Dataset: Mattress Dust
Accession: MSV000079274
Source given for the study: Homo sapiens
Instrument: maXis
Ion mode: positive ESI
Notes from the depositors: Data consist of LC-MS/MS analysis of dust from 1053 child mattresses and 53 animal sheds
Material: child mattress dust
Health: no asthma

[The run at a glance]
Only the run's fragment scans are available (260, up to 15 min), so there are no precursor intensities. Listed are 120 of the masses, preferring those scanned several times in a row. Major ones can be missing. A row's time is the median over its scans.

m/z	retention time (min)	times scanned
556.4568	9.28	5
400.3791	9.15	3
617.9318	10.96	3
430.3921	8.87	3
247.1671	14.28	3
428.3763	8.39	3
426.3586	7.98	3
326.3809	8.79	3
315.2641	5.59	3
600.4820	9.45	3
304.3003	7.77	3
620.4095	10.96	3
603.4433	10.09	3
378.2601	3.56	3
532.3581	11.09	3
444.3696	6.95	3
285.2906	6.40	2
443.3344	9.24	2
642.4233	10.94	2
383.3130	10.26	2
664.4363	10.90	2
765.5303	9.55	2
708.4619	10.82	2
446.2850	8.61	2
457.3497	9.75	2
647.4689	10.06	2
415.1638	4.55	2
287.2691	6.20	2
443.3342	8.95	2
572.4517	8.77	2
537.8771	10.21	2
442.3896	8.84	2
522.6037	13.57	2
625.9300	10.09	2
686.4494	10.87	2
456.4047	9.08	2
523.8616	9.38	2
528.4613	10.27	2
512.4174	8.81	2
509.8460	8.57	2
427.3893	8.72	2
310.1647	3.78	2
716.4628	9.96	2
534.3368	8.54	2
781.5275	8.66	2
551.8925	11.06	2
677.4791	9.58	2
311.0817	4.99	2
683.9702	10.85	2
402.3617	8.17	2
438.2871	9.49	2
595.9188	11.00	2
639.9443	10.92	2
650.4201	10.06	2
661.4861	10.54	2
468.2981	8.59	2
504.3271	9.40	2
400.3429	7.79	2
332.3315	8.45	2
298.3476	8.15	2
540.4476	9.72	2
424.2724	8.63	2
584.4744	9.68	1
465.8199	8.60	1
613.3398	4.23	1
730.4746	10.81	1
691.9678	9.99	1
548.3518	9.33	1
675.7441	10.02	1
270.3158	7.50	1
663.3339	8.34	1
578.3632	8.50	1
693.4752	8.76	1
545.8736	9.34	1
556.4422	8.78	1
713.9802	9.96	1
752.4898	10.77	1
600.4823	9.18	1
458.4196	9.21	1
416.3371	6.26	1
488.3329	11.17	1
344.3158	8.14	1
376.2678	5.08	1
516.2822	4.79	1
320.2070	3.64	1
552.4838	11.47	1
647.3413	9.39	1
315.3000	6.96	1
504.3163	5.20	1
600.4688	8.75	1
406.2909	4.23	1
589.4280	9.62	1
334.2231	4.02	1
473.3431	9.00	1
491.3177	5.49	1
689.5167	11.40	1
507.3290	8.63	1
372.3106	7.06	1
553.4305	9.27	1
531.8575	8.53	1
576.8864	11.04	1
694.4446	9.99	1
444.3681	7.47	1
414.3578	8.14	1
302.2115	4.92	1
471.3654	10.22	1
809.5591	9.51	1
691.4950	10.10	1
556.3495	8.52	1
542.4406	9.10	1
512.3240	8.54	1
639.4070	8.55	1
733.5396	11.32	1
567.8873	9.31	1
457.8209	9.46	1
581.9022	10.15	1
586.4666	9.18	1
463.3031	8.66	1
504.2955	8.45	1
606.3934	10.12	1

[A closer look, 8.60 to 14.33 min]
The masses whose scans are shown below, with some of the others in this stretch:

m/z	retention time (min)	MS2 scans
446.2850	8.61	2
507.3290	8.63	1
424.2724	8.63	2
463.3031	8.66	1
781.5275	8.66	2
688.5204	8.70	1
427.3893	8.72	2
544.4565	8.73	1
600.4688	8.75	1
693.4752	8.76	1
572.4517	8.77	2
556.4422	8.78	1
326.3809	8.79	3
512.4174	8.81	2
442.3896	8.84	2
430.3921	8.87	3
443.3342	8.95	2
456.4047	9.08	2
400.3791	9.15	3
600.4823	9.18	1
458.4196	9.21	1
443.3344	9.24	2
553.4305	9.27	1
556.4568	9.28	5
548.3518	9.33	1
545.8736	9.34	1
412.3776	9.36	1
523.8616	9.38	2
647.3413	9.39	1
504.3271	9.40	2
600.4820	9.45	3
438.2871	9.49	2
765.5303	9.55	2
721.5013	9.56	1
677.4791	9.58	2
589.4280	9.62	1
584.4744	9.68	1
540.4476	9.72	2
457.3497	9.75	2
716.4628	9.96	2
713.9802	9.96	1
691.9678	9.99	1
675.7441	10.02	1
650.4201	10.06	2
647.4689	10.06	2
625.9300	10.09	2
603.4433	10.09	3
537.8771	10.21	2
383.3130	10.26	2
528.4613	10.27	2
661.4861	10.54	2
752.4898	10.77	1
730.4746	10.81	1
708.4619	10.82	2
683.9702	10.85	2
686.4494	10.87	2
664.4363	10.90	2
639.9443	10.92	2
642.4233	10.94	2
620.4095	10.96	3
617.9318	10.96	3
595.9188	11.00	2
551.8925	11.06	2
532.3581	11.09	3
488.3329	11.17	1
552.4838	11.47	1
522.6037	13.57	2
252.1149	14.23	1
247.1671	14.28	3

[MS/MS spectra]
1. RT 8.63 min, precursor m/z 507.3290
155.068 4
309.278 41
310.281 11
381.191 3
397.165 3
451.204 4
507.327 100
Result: Tentatively CCCCCCCC(=O)OC1CCC2(C)OC2C(O)C2=C(C)C(=O)OC2(OC)CC(C)=CCCC1C or a related isomer (C29H46O7, [M+H]+). This scan alone may not settle the call. (p = 0.58).
Fragment ions:
- 309.278 = C20H37O2+ (loss of C9H10O5)
- 381.191 = C20H29O7+ (loss of C9H18)
- 507.327 = C29H47O7+ precursor
Candidates for C29H46O7 [M+H]+, with the chance of each:
- CCCCCCCC(=O)OC1CCC2(C)OC2C(O)C2=C(C)C(=O)OC2(OC)CC(C)=CCCC1C 37%
- something else 63%

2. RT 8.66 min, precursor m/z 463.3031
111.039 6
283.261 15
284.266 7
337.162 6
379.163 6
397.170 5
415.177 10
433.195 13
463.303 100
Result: Ion formula probably C25H44NaO6+. Another ion of the same compound would help confirm this.

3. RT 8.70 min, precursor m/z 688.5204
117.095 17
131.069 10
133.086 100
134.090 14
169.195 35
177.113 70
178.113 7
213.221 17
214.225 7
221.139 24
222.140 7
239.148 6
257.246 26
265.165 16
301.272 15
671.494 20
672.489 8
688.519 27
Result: Tentatively CCCCCCCCCCCCOCCOCCOCCOCCOCCOCCOCCOCCOCCOCCOCCO or a related isomer (C34H70O12, [M+NH4]+). (p = 0.65).
Fragment ions:
- 131.069 = C6H11O3+
- 133.086 = C6H13O3+
- 169.195 = C12H25+
- 213.221 = C14H29O+
- 221.139 = C10H21O5+
- 239.148 = C10H23O6+
- 257.246 = C16H33O2+
- 265.165 = C12H25O6+
- 301.272 = C18H37O3+
- 671.494 = C34H71O12+ (loss of NH3)
- 672.489 = C33H70NO12+ (loss of CH4)
- 688.519 = C34H74NO12+ precursor

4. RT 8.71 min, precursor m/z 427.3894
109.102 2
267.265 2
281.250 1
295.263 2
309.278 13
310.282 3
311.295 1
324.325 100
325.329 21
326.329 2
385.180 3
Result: Tentatively carboxymethyl-dimethyl-[3-(octadecanoylamino)propyl]azanium, CCCCCCCCCCCCCCCCCC(=O)NCCC[N+](C)(C)CC(=O)[O-] or a related isomer (C25H50N2O3, [M+H]+). (p = 0.68).
Fragment ions:
- 309.278 = C20H37O2+ (loss of C5H14N2O)
- 324.325 = C21H42NO+ (loss of C4H9NO2)

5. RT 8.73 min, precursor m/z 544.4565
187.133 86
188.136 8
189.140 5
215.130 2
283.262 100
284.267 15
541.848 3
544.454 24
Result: Ion formula probably C31H62NO6+. (p = 0.54).
Fragment ions:
- 187.133 = C10H19O3+
- 283.262 = C18H35O2+
- 544.454 = C31H62NO6+ precursor

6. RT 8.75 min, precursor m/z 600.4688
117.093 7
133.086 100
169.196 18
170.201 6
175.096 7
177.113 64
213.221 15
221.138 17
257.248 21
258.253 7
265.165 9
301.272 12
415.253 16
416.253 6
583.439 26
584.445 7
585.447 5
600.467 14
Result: Tentatively Polidocanol, CCCCCCCCCCCCOCCOCCOCCOCCOCCOCCOCCOCCOCCO or a related isomer (C30H62O10, [M+NH4]+). (p = 0.58).
Fragment ions:
- 117.093 = C6H13O2+
- 133.086 = C6H13O3+
- 169.196 = C12H25+
- 175.096 = C8H15O4+
- 213.221 = C14H29O+
- 221.138 = C10H21O5+
- 257.248 = C16H33O2+
- 265.165 = C12H25O6+
- 301.272 = C18H37O3+
- 415.253 = C18H39O10+ (loss of C12H27N)
- 583.439 = C30H63O10+ (loss of NH3)
- 600.467 = C30H66NO10+ precursor

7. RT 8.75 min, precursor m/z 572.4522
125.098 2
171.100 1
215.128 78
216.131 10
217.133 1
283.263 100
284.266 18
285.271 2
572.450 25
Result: Ion formula probably C32H62NO7+. (p = 0.67).
Fragment ions:
- 215.128 = C11H19O4+
- 283.263 = C18H35O2+
- 572.450 = C32H62NO7+ precursor
Candidates for C32H62NO7 [M]+, with the chance of each:
- CCCCCCCCCCCCCCCC(=O)OCC[N+](C)(CCO)CCOC(=O)CCCCCCCC(=O)O (in silico) 14%
- something else 86%

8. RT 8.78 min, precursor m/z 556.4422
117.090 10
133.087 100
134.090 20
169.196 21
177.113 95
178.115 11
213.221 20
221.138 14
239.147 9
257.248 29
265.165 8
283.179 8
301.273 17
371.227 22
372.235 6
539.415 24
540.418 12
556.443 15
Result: Tentatively Octaethylene glycol monododecyl ether, CCCCCCCCCCCCOCCOCCOCCOCCOCCOCCOCCOCCO or a related isomer (C28H58O9, [M+NH4]+). (p = 0.60).
Fragment ions:
- 117.090 = C6H13O2+
- 133.087 = C6H13O3+
- 169.196 = C12H25+
- 213.221 = C14H29O+
- 221.138 = C10H21O5+
- 239.147 = C10H23O6+
- 257.248 = C16H33O2+
- 265.165 = C12H25O6+
- 301.273 = C18H37O3+
- 371.227 = C16H35O9+ (loss of C12H27N)
- 539.415 = C28H59O9+ (loss of NH3)
- 556.443 = C28H62NO9+ precursor

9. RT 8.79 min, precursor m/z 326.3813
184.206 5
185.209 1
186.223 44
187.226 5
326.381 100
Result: Composition C22H48N+; not identified further. This scan alone may not settle the call. (p = 0.95).
Fragment ions:
- 184.206 = C12H26N+ (loss of C10H22)
- 186.223 = C12H28N+ (loss of C10H20)
- 326.381 = C22H48N+ precursor

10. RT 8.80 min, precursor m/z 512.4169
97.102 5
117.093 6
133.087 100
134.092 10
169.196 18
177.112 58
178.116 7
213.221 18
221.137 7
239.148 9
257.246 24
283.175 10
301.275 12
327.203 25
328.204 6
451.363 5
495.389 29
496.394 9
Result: Tentatively Dodecylheptaglycol, CCCCCCCCCCCCOCCOCCOCCOCCOCCOCCOCCO or a related isomer (C26H54O8, [M+NH4]+). (p = 0.64).
Fragment ions:
- 97.102 = C7H13+
- 117.093 = C6H13O2+
- 133.087 = C6H13O3+
- 169.196 = C12H25+
- 213.221 = C14H29O+
- 221.137 = C10H21O5+
- 239.148 = C10H23O6+
- 257.246 = C16H33O2+
- 283.175 = C12H27O7+
- 327.203 = C14H31O8+ (loss of C12H27N)
- 451.363 = C24H51O7+ (loss of C2H7NO)
- 495.389 = C26H55O8+ (loss of NH3)

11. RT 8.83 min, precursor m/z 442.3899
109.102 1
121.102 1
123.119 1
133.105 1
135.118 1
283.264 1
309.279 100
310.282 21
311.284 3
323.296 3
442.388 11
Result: Ion formula probably C26H52NO4+. This scan alone may not settle the call. (p = 0.87).
Fragment ions:
- 309.279 = C20H37O2+ (loss of C6H15NO2)
- 442.388 = C26H52NO4+ precursor

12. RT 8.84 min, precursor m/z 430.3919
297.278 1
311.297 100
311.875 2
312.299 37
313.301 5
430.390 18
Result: Tentatively bis(2-hydroxyethyl)-methyl-(2-octadecanoyloxyethyl)azanium, CCCCCCCCCCCCCCCCCC(=O)OCC[N+](C)(CCO)CCO or a related isomer (C25H52NO4, [M]+). (p = 0.62).
Fragment ions:
- 311.297 = C20H39O2+ (loss of C5H13NO2)
- 430.390 = C25H52NO4+ precursor

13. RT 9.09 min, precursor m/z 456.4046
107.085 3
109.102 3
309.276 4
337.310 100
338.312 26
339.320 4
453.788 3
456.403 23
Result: Ranked ion formulas (unconfirmed): C27H54NO4+ 0.57. The first would be C27H53NO4 as [M+H]+. Under C27H54NO4+: assigned ions: 337.310 C22H41O2+, 309.276 C20H37O2+. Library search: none.

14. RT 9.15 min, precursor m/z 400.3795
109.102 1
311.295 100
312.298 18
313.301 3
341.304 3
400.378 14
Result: Tentatively 2-hydroxyethyl-dimethyl-(2-octadecanoyloxyethyl)azanium, CCCCCCCCCCCCCCCCCC(=O)OCC[N+](C)(C)CCO or a related isomer (C24H50NO3, [M]+). (p = 0.59).
Fragment ions:
- 311.295 = C20H39O2+ (loss of C4H11NO)
- 400.378 = C24H50NO3+ precursor

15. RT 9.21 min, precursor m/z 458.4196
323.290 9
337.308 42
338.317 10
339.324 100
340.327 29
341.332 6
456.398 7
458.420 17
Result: Ranked ion formulas (unconfirmed): C27H56NO4+ 0.24. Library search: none.

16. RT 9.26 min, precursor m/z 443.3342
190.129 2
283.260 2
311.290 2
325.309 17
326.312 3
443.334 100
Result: Ion C23H48NaO6+, likely [M+Na]+ of C23H48O6; structure open. Another ion of the same compound would help confirm this. (p = 0.90).
Fragment ions:
- 283.260 = C18H35O2+
- 325.309 = C21H41O2+
- 443.334 = C23H48NaO6+ precursor

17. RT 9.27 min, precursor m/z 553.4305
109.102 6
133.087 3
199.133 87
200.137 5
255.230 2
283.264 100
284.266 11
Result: Composition C29H61O9+; not identified further. This scan alone may not settle the call. (p = 0.90).
Fragment ions:
- 109.102 = C8H13+
- 199.133 = C11H19O3+
- 283.264 = C18H35O2+

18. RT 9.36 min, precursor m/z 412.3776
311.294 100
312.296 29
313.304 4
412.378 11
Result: Ion formula probably C25H50NO3+. (p = 0.74).
Fragment ions:
- 311.294 = C20H39O2+ (loss of C5H11NO)
- 412.378 = C25H50NO3+ precursor
Candidates for C25H50NO3 [M]+, with the chance of each:
- 2-(4-methylmorpholin-4-ium-4-yl)ethyl octadecanoate, CCCCCCCCCCCCCCCCCC(=O)OCC[N+]1(C)CCOCC1 24%
- something else 76%

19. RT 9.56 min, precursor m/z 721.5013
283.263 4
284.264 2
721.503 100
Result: Ion C36H74NaO12+, likely [M+Na]+ of C36H74O12; structure open. Another ion of the same compound would help confirm this. (p = 0.71).
Fragment ions:
- 283.263 = C18H35O2+
- 721.503 = C36H74NaO12+ precursor

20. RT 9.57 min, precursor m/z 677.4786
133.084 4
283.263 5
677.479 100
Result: Tentatively CCCCCCCCCCCCCCOCCOCCOCCOCCOCCOCCOCCOCCOCCOCCO or a related isomer (C34H70O11, [M+Na]+). Another ion of the same compound would help confirm this. (p = 0.50).
Fragment ions:
- 133.084 = C6H13O3+
- 283.263 = C18H35O2+
- 677.479 = C34H70NaO11+ precursor

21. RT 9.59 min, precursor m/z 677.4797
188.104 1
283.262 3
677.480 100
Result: Ion C34H70NaO11+, likely [M+Na]+ of C34H70O11; structure open. Another ion of the same compound would help confirm this. (p = 0.89).
Fragment ions:
- 283.262 = C18H35O2+
- 677.480 = C34H70NaO11+ precursor

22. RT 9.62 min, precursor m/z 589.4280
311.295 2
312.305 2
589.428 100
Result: Tentatively CCCCCCCCCCCCCCOCCOCCOCCOCCOCCOCCOCCOCCO or a related isomer (C30H62O9, [M+Na]+). This scan alone may not settle the call. (p = 0.58).
Fragment ions:
- 311.295 = C20H39O2+
- 589.428 = C30H62NaO9+ precursor

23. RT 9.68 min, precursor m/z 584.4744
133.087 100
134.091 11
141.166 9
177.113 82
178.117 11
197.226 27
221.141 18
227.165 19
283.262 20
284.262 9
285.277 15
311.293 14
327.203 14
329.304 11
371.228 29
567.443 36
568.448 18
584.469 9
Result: Elutes with scan 22, and the two masses fit one molecule, C30H62O9, as [M+Na]+ there and [M+NH4]+ here. Tentatively CCCCCCCCCCCCCCOCCOCCOCCOCCOCCOCCOCCOCCO or a related isomer (C30H62O9, [M+NH4]+). (p = 0.50).
Fragment ions:
- 133.087 = C6H13O3+
- 141.166 = C10H21+
- 197.226 = C14H29+
- 227.165 = C13H23O3+
- 283.262 = C18H35O2+
- 284.262 = C17H34NO2+
- 285.277 = C18H37O2+
- 311.293 = C20H39O2+
- 327.203 = C14H31O8+
- 371.228 = C16H35O9+
- 567.443 = C30H63O9+ (loss of NH3)
- 584.469 = C30H66NO9+ precursor

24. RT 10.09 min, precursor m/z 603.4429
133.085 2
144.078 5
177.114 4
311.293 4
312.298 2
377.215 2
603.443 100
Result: Ion C31H64NaO9+, likely [M+Na]+ of C31H64O9; structure open. This scan alone may not settle the call. (p = 0.77).
Fragment ions:
- 311.293 = C20H39O2+
- 377.215 = C16H34NaO8+
- 603.443 = C31H64NaO9+ precursor
Candidates for C31H64O9 [M+Na]+, with the chance of each:
- CCCCCCCCCCCCCOCCOCCOCCOCCOCCOCCOCCOCCOCC 12%
- CCCCCCCCCCCCCCCOCCOCCOCCOCCOCCOCCOCCOCCO 4%
- CCCCCCCCCCCCOCC(C)OCC(C)OCC(C)OCCOCCOCCOCCOCCO 3%
- something else 81%

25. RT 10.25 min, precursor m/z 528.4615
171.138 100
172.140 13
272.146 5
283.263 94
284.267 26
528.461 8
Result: Ion C31H62NO5+, likely [M]+ of C31H62NO5; structure open. This scan alone may not settle the call. (p = 0.73).
Fragment ions:
- 171.138 = C10H19O2+
- 283.263 = C18H35O2+
- 528.461 = C31H62NO5+ precursor
Candidates for C31H62NO5 [M]+, with the chance of each:
- bis(2-dodecanoyloxyethyl)-(2-hydroxyethyl)-methylazanium, CCCCCCCCCCCC(=O)OCC[N+](C)(CCO)CCOC(=O)CCCCCCCCCCC 42%
- something else 58%

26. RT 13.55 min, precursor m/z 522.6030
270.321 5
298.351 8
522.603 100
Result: Ion formula probably C36H76N+. This scan alone may not settle the call.

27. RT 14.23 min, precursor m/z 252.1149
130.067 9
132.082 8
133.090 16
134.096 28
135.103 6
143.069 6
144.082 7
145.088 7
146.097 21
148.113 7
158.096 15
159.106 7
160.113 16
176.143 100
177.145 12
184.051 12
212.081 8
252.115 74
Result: Losses from the precursor: C5H8 to 184.051. Ranked ion formulas (unconfirmed): C14H19ClNO+ 0.32. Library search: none.

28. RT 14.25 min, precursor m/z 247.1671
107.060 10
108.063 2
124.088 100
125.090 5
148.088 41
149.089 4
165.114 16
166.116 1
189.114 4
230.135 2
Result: Ion formula probably C12H19N6+. (p = 0.74).
Fragment ions:
- 107.060 = C6H7N2+ (loss of C6H12N4)
- 124.088 = C6H10N3+ (loss of C6H9N3)
- 148.088 = C8H10N3+ (loss of C4H9N3)
- 165.114 = C8H13N4+ (loss of C4H6N2)
- 189.114 = C10H13N4+ (loss of C2H6N2)

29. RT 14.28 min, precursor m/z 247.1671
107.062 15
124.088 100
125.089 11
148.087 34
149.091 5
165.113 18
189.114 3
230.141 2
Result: Ion formula probably C12H19N6+. (p = 0.74).
Fragment ions:
- 107.062 = C6H7N2+ (loss of C6H12N4)
- 124.088 = C6H10N3+ (loss of C6H9N3)
- 148.087 = C8H10N3+ (loss of C4H9N3)
- 165.113 = C8H13N4+ (loss of C4H6N2)

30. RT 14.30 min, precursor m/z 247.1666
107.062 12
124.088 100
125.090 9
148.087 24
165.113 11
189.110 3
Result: Ion formula probably C12H19N6+. (p = 0.74).
Fragment ions:
- 107.062 = C6H7N2+ (loss of C6H12N4)
- 124.088 = C6H10N3+ (loss of C6H9N3)
- 148.087 = C8H10N3+ (loss of C4H9N3)
- 165.113 = C8H13N4+ (loss of C4H6N2)

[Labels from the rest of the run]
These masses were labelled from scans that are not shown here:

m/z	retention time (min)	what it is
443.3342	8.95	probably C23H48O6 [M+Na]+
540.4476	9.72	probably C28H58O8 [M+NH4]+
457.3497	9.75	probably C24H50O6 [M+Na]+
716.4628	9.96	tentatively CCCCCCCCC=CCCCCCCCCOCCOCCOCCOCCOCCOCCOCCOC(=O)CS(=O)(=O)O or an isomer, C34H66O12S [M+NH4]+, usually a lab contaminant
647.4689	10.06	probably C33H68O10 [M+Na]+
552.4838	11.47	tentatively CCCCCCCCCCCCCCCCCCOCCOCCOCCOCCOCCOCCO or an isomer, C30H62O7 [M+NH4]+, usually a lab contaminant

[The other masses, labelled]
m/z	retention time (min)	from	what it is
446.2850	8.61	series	probably a PEG-type polymer or detergent, in a series 44.026 Da apart in neutral mass
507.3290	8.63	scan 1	tentatively CCCCCCCC(=O)OC1CCC2(C)OC2C(O)C2=C(C)C(=O)OC2(OC)CC(C)=CCCC1C or an isomer, C29H46O7 [M+H]+
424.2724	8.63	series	probably a PEG-type polymer or detergent, in a series 44.026 Da apart in neutral mass
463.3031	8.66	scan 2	tentatively C25H44NaO6+
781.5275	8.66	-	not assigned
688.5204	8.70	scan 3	tentatively CCCCCCCCCCCCOCCOCCOCCOCCOCCOCCOCCOCCOCCOCCOCCO or an isomer, C34H70O12 [M+NH4]+, usually a lab contaminant
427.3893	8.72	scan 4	tentatively carboxymethyl-dimethyl-[3-(octadecanoylamino)propyl]azanium or an isomer, C25H50N2O3 [M+H]+, usually a lab contaminant
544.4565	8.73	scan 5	tentatively C31H62NO6+
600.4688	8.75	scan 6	tentatively Polidocanol or an isomer, C30H62O10 [M+NH4]+, usually a lab contaminant
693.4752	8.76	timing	probably [M+Na]+ of the molecule that gives 688.5204 (C34H70O12), usually a lab contaminant
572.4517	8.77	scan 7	tentatively C32H62NO7+
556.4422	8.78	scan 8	tentatively Octaethylene glycol monododecyl ether or an isomer, C28H58O9 [M+NH4]+, usually a lab contaminant
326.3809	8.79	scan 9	probably C22H48N+
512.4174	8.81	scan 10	tentatively Dodecylheptaglycol or an isomer, C26H54O8 [M+NH4]+, usually a lab contaminant
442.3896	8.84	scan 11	tentatively C26H52NO4+
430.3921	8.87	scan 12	tentatively bis(2-hydroxyethyl)-methyl-(2-octadecanoyloxyethyl)azanium or an isomer, C25H52NO4 [M]+, usually a lab contaminant
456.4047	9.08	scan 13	not assigned
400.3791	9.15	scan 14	tentatively 2-hydroxyethyl-dimethyl-(2-octadecanoyloxyethyl)azanium or an isomer, C24H50NO3 [M]+, usually a lab contaminant
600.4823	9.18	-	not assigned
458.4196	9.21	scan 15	not assigned
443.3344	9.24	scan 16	probably C23H48O6 [M+Na]+
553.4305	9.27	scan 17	probably C29H61O9+
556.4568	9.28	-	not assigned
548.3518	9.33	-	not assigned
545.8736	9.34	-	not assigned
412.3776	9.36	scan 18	tentatively C25H50NO3+
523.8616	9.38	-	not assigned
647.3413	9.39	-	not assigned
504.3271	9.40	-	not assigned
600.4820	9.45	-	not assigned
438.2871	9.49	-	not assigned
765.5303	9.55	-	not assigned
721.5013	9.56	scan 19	probably C36H74O12 [M+Na]+
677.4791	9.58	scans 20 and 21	tentatively CCCCCCCCCCCCCCOCCOCCOCCOCCOCCOCCOCCOCCOCCOCCO or an isomer, C34H70O11 [M+Na]+, usually a lab contaminant
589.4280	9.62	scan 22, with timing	probably [M+Na]+ of the molecule that gives 584.4744 (tentatively CCCCCCCCCCCCCCOCCOCCOCCOCCOCCOCCOCCOCCO or an isomer), usually a lab contaminant
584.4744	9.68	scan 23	tentatively CCCCCCCCCCCCCCOCCOCCOCCOCCOCCOCCOCCOCCO or an isomer, C30H62O9 [M+NH4]+, usually a lab contaminant
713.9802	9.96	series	probably a PEG-type polymer or detergent, in a series 44.026 Da apart in neutral mass
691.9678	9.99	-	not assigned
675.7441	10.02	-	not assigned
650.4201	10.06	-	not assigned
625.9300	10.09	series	probably a PEG-type polymer or detergent, in a series 44.026 Da apart in neutral mass
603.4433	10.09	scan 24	probably C31H64O9 [M+Na]+
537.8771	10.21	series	probably a PEG-type polymer or detergent, in a series 44.026 Da apart in neutral mass
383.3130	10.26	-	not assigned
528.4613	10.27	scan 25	probably C31H62NO5 [M]+
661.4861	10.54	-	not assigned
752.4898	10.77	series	probably a PEG-type polymer or detergent, in a series 44.026 Da apart in neutral mass
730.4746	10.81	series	probably a PEG-type polymer or detergent, in a series 44.026 Da apart in neutral mass
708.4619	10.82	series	probably a PEG-type polymer or detergent, in a series 44.026 Da apart in neutral mass
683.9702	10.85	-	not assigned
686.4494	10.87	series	probably a PEG-type polymer or detergent, in a series 44.026 Da apart in neutral mass
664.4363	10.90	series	probably a PEG-type polymer or detergent, in a series 44.026 Da apart in neutral mass
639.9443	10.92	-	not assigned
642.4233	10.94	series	probably a PEG-type polymer or detergent, in a series 44.026 Da apart in neutral mass
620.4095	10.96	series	probably a PEG-type polymer or detergent, in a series 44.026 Da apart in neutral mass
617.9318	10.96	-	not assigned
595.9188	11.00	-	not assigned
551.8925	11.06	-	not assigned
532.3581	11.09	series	probably a PEG-type polymer or detergent, in a series 44.026 Da apart in neutral mass
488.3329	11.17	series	probably a PEG-type polymer or detergent, in a series 44.026 Da apart in neutral mass
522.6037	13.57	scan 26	tentatively C36H76N+
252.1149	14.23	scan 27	not assigned
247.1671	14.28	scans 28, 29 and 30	tentatively C12H19N6+

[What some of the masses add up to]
- At 8.70 min, 2 masses probably come from one molecule, tentatively CCCCCCCCCCCCOCCOCCOCCOCCOCCOCCOCCOCCOCCOCCOCCO or an isomer (C34H70O12), usually a lab contaminant: 688.5204 [M+NH4]+ and 693.4752 [M+Na]+.
- At 9.68 min, 2 masses probably come from one molecule, tentatively CCCCCCCCCCCCCCOCCOCCOCCOCCOCCOCCOCCOCCO or an isomer (C30H62O9), usually a lab contaminant: 584.4744 [M+NH4]+ and 589.4280 [M+Na]+.